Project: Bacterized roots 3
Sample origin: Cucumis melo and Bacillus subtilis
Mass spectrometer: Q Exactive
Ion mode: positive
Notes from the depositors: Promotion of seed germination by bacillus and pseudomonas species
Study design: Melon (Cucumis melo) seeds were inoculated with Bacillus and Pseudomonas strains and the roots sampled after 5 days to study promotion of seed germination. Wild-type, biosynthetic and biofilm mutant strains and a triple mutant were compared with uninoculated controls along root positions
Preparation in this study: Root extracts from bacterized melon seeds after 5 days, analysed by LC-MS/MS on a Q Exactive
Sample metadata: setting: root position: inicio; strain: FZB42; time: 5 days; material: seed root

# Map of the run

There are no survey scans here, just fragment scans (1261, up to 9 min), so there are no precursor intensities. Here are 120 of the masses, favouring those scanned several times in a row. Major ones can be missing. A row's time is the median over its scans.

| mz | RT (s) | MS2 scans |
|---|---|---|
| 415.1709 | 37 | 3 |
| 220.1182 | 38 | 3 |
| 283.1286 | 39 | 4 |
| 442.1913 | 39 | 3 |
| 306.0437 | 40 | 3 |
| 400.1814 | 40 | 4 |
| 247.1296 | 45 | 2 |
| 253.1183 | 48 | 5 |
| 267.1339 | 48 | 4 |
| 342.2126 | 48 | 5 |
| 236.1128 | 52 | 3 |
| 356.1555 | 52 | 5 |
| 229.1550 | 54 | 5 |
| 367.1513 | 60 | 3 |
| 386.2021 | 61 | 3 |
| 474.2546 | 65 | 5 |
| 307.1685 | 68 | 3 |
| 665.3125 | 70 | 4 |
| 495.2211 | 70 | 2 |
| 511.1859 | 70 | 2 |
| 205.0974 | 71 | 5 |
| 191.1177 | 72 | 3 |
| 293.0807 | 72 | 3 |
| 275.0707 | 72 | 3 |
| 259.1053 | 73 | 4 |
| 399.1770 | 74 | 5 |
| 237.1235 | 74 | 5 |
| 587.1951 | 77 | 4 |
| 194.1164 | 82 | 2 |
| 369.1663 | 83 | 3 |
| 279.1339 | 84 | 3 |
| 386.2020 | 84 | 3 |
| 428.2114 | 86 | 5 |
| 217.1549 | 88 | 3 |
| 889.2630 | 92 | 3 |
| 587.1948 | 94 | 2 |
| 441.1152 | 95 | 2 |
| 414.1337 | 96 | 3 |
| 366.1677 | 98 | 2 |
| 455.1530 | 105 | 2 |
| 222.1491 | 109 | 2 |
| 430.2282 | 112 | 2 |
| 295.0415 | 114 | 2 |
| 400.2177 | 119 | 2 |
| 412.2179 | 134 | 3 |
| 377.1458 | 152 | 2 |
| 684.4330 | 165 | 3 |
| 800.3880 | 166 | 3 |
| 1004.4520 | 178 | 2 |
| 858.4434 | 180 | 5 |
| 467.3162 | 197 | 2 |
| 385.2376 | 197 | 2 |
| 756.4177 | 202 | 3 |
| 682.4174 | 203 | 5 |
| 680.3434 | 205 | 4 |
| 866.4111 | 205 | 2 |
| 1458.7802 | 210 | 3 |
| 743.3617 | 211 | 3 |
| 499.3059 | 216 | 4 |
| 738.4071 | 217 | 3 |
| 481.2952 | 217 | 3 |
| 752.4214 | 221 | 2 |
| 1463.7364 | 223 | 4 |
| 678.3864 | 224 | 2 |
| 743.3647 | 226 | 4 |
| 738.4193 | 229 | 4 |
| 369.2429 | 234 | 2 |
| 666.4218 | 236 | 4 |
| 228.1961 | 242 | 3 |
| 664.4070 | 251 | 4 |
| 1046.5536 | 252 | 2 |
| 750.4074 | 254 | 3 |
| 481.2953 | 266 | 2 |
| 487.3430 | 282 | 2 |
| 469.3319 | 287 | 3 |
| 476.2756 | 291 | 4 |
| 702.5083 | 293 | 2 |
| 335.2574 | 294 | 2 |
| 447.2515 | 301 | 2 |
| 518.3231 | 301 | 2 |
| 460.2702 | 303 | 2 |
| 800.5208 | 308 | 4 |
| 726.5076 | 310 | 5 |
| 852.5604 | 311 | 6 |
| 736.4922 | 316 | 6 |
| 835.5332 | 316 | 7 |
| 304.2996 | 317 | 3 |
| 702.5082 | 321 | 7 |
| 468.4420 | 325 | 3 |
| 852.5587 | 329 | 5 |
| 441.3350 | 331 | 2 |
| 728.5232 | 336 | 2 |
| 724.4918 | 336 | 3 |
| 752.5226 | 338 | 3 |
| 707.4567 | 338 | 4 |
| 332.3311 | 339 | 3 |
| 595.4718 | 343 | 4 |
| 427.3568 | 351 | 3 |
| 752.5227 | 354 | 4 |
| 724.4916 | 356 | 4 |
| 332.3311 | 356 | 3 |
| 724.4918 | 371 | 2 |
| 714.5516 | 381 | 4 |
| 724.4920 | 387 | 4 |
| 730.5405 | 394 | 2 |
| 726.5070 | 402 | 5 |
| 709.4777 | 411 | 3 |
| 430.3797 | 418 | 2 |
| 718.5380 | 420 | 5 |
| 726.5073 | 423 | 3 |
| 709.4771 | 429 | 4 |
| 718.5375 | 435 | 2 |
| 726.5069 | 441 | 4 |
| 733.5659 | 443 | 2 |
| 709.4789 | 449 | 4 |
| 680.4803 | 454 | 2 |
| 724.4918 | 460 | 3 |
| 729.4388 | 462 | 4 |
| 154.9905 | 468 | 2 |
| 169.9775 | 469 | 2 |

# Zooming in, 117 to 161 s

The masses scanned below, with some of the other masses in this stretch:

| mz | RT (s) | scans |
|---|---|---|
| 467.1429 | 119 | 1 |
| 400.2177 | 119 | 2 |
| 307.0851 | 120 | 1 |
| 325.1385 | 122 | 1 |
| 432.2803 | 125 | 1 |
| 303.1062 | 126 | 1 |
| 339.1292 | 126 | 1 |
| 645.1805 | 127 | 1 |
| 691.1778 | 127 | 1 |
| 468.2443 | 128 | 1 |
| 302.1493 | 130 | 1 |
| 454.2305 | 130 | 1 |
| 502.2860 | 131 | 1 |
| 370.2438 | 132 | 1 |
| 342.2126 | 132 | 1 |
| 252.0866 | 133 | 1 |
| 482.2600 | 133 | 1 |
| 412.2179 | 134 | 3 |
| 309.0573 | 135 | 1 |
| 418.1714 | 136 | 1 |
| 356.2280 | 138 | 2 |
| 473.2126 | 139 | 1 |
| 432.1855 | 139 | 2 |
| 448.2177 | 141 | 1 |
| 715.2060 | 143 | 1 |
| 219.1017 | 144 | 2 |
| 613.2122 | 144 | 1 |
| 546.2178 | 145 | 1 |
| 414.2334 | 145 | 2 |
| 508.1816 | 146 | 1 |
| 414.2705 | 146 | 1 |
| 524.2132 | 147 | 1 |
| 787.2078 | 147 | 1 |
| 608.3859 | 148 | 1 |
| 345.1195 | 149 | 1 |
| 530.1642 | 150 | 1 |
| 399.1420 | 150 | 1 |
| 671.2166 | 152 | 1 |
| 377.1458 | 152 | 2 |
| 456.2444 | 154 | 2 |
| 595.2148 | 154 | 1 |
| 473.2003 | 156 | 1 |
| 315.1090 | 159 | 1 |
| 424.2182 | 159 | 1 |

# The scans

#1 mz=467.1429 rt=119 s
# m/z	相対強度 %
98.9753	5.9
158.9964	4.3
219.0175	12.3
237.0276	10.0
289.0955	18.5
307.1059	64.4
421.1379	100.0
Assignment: Reads as metal adduct ion. (p = 0.72)

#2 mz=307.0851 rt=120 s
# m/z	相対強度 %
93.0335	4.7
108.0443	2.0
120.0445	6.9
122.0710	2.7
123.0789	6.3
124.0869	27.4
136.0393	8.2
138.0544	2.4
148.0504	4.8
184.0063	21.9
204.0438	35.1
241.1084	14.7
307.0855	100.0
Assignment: Likely Cc1cc(C)nc(NS(=O)(=O)c2ccc(NC=O)cc2)n1 (C13H14N4O3S, [M+H]+). (p = 0.73). Class: Benzene and substituted derivatives.
Candidates for C13H14N4O3S [M+H]+, with the chance of each:
  Cc1cc(C)nc(NS(=O)(=O)c2ccc(NC=O)cc2)n1, p=73%
  none of these, p=27%
Peak assignments:
  93.0335 = C6H5O+
  108.0443 = C6H6NO+
  120.0445 = C7H6NO+ (*c1ccc(NC=O)cc1)
  122.0710 = C6H8N3+ (*Nc1nc(C)cc(C)n1)
  123.0789 = C6H9N3+•
  124.0869 = C6H10N3+ (*Nc1nc(C)cc(C)n1)
  136.0393 = C7H6NO2+
  138.0544 = C7H8NO2+
  148.0504 = C7H6N3O+
  184.0063 = C7H6NO3S+ (*S(=O)(=O)c1ccc(NC=O)cc1)
  204.0438 = C6H10N3O3S+
  241.1084 = C13H13N4O+ (H2O2S lost)
  307.0855 = precursor

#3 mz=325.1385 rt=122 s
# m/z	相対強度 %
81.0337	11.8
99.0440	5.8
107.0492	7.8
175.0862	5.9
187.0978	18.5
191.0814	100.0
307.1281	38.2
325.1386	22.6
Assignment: [M+H]+ of C15H20N2O6; a weak lead is Quinoxalinedione + 2Methyl +, Cc1cc2[nH]c(=O)c(=O)n(CC(O)C(O)C(O)CO)c2cc1C or something close to it. A better scan would help confirm this. (p = 0.54).
Candidates for C15H20N2O6 [M+H]+, with the chance of each:
  Quinoxalinedione + 2Methyl +, Cc1cc2[nH]c(=O)c(=O)n(CC(O)C(O)C(O)CO)c2cc1C, p=45%
  none of these, p=55%
Peak assignments:
  81.0337 = C5H5O+
  99.0440 = C5H7O2+
  107.0492 = C7H7O+
  175.0862 = C10H11N2O+
  191.0814 = C10H11N2O2+
  307.1281 = C15H19N2O5+ (H2O lost)
  325.1386 = precursor

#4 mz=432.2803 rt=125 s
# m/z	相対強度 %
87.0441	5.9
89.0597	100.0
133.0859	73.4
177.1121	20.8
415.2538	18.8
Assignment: Likely Nonaethylene glycol, OCCOCCOCCOCCOCCOCCOCCOCCOCCO (C18H38O10, [M+NH4]+). (p = 0.88). Class: Organooxygen compounds.
Candidates for C18H38O10 [M+NH4]+, with the chance of each:
  Nonaethylene glycol, OCCOCCOCCOCCOCCOCCOCCOCCOCCO, p=88%
  none of these, p=12%
Peak assignments:
  87.0441 = C4H7O2+
  89.0597 = C4H9O2+ (*CCOCCO)
  133.0859 = C6H13O3+ (*CCOCCOCCO)
  177.1121 = C8H17O4+ (*CCOCCOCCOCCO)
  415.2538 = C18H39O10+ (NH3 lost)

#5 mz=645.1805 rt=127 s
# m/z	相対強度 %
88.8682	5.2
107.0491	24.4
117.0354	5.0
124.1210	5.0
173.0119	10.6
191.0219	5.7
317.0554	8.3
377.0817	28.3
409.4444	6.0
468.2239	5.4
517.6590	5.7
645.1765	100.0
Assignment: Tentative composition C29H34NaO15+. A better scan would help confirm this.

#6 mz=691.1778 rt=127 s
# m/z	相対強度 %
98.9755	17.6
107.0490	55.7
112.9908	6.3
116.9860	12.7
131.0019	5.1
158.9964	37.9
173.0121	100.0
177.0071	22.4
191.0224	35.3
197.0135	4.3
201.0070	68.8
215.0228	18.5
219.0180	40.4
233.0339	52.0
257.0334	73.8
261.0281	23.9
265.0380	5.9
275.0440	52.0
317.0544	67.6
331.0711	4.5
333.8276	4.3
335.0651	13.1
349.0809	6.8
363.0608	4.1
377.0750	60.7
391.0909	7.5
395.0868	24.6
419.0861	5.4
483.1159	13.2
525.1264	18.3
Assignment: Tentative formulas, best first: C25H41O18P2+, score 0.12. Low-mass fragments fit 107.0490 C7H7O+.

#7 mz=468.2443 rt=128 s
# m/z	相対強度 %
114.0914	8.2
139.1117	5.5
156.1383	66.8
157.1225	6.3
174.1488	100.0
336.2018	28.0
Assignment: Tentative composition C20H38NO11+. A better scan would help confirm this. (p = 0.74).
Peak assignments:
  139.1117 = C9H15O+
  156.1383 = C9H18NO+
  157.1225 = C9H17O2+
  174.1488 = C9H20NO2+
  336.2018 = C15H30NO7+

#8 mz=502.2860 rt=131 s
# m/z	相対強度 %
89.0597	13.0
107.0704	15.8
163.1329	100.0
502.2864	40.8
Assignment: Tentative composition C21H44NO12+. (p = 0.68).
Peak assignments:
  89.0597 = C4H9O2+
  107.0704 = C4H11O3+
  163.1329 = C8H19O3+
  502.2864 = precursor

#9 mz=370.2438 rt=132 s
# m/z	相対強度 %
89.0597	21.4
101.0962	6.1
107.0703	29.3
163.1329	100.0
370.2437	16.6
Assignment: Tentative formulas, best first: C16H36NO8+, score 0.87. If right, neutral C16H32O8, [M+NH4]+. Assuming C16H36NO8+: assigned ions: 163.1329 C8H19O3+, 107.0703 C4H11O3+, 101.0962 C6H13O+, 89.0597 C4H9O2+.

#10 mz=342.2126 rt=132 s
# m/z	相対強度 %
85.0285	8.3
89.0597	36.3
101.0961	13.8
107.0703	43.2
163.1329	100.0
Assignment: Likely CCCCOCCOCCOC1OC(CO)C(O)C(O)C1O or a close isomer (C14H28O8, [M+NH4]+). (p = 0.74). Class: Organooxygen compounds.
Peak assignments:
  85.0285 = C4H5O2+
  89.0597 = C4H9O2+
  101.0961 = C6H13O+
  107.0703 = C4H11O3+
  163.1329 = C8H19O3+

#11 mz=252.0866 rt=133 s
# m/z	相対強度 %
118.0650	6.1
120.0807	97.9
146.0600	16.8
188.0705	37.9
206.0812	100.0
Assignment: Likely n-carboxyacetyl-d-phenylalanine, O=C(O)CC(=O)NC(Cc1ccccc1)C(=O)O (C12H13NO5, [M+H]+). (p = 0.75). Class: Carboxylic acids and derivatives.
Candidates for C12H13NO5 [M+H]+, with the chance of each:
  n-carboxyacetyl-d-phenylalanine, O=C(O)CC(=O)NC(Cc1ccccc1)C(=O)O, p=75%
  none of these, p=25%
Peak assignments:
  118.0650 = C8H8N+
  120.0807 = C8H10N+ phenylalanine immonium
  146.0600 = C9H8NO+
  188.0705 = C11H10NO2+ (CH2O2 + H2O lost)
  206.0812 = C11H12NO3+ (CH2O2 lost)

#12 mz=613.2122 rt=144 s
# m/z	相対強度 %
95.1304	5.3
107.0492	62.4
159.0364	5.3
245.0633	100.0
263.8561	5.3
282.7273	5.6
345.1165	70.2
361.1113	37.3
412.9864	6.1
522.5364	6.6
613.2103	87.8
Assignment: Tentative composition C26H38NaO15+. (p = 0.56).
Peak assignments:
  107.0492 = C7H7O+
  245.0633 = C8H14NaO7+
  613.2103 = precursor

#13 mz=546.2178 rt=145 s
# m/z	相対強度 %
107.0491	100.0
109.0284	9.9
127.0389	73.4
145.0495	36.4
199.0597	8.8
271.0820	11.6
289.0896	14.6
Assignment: C24H36NO13+; most likely C24H32O13 as [M+NH4]+. No structure assigned. (p = 0.72).
Peak assignments:
  107.0491 = C7H7O+
  109.0284 = C6H5O2+
  127.0389 = C6H7O3+
  145.0495 = C6H9O4+
  199.0597 = C9H11O5+
  271.0820 = C12H15O7+

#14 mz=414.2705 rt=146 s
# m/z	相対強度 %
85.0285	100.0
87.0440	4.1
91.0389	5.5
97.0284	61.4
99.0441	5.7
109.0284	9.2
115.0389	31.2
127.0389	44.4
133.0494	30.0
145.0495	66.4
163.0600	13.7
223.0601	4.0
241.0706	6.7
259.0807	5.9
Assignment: Low-mass fragments fit 127.0389 C6H7O3+, 115.0389 C5H7O3+, 109.0284 C6H5O2+, 99.0441 C5H7O2+, 97.0284 C5H5O2+, 91.0389 C3H7O3+, 85.0285 C4H5O2+.

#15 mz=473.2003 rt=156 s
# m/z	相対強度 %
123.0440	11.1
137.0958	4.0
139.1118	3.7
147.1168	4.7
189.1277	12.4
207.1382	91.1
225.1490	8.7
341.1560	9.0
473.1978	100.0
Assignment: Tentative formulas, best first: C20H34NaO11+, score 0.15. Low-mass fragments fit 147.1168 C11H15+, 123.0440 C7H7O2+.

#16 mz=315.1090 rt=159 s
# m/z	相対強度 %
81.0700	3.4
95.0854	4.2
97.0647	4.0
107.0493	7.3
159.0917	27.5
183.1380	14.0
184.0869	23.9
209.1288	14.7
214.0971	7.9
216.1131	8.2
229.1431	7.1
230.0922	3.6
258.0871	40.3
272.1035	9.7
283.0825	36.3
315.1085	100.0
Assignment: C15H15N4O4+; most likely C15H14N4O4 as [M+H]+. No structure assigned. A better scan would help confirm this. (p = 0.88).
Peak assignments:
  81.0700 = C6H9+
  95.0854 = C7H11+
  97.0647 = C6H9O+
  107.0493 = C7H7O+
  159.0917 = C10H11N2+
  184.0869 = C11H10N3+
  214.0971 = C12H12N3O+
  216.1131 = C12H14N3O+ (C3HNO3 lost)
  230.0922 = C12H12N3O2+ (C3H3NO2 lost)
  258.0871 = C13H12N3O3+ (C2H3NO lost)
  272.1035 = C14H14N3O3+ (HNCO lost)
  283.0825 = C14H11N4O3+ (CH4O lost)
  315.1085 = precursor

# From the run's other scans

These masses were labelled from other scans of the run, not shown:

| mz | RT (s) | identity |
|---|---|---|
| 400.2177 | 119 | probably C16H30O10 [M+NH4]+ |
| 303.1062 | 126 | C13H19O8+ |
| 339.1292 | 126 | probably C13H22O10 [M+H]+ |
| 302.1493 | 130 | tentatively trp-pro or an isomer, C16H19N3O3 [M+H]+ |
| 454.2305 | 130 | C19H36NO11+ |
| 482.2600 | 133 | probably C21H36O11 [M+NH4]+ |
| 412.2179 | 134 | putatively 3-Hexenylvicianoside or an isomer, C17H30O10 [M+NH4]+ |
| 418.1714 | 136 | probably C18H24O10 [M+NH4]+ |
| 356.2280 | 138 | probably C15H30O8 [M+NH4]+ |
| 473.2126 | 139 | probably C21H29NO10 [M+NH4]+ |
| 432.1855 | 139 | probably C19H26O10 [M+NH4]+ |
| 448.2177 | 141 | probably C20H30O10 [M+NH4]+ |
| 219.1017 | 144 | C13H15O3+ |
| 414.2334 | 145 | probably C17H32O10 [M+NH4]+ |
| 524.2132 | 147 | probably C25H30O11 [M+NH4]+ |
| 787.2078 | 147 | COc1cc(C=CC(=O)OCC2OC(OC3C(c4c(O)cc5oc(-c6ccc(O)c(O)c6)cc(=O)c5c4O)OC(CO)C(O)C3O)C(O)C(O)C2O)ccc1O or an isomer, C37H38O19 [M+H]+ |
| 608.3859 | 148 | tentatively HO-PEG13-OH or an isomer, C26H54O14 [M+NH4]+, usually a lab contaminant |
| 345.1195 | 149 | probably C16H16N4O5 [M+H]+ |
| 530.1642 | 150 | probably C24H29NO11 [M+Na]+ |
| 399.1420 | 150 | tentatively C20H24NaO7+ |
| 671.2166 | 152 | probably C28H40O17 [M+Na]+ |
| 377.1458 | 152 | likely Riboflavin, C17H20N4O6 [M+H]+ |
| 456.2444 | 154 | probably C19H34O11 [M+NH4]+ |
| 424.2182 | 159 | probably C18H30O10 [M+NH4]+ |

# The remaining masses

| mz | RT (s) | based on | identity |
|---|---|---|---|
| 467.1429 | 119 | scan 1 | probably a metal adduct ion |
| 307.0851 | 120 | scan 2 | likely Cc1cc(C)nc(NS(=O)(=O)c2ccc(NC=O)cc2)n1, C13H14N4O3S [M+H]+ |
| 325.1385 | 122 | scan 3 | tentatively Quinoxalinedione + 2Methyl + or an isomer, C15H20N2O6 [M+H]+ |
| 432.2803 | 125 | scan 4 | likely Nonaethylene glycol, C18H38O10 [M+NH4]+, usually a lab contaminant |
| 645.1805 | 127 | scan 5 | tentatively C29H34NaO15+ |
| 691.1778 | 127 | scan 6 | unknown |
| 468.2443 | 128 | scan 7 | tentatively C20H38NO11+ |
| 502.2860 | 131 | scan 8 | tentatively C21H44NO12+ |
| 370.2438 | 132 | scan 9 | unknown |
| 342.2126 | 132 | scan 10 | likely CCCCOCCOCCOC1OC(CO)C(O)C(O)C1O or an isomer, C14H28O8 [M+NH4]+, usually a lab contaminant |
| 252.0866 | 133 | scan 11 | likely n-carboxyacetyl-d-phenylalanine, C12H13NO5 [M+H]+ |
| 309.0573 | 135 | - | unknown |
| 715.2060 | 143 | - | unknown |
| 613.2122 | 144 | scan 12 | tentatively C26H38NaO15+ |
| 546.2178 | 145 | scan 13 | probably C24H32O13 [M+NH4]+ |
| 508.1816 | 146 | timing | probably [M+H]+ of the molecule that gives 530.1642 (C24H29NO11) |
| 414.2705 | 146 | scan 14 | unknown |
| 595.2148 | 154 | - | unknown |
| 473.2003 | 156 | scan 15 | unknown |
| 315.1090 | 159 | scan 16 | probably C15H14N4O4 [M+H]+ |

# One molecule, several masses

- At 150 s, 2 masses probably come from one molecule, C24H29NO11: 530.1642 [M+Na]+ and 508.1816 [M+H]+.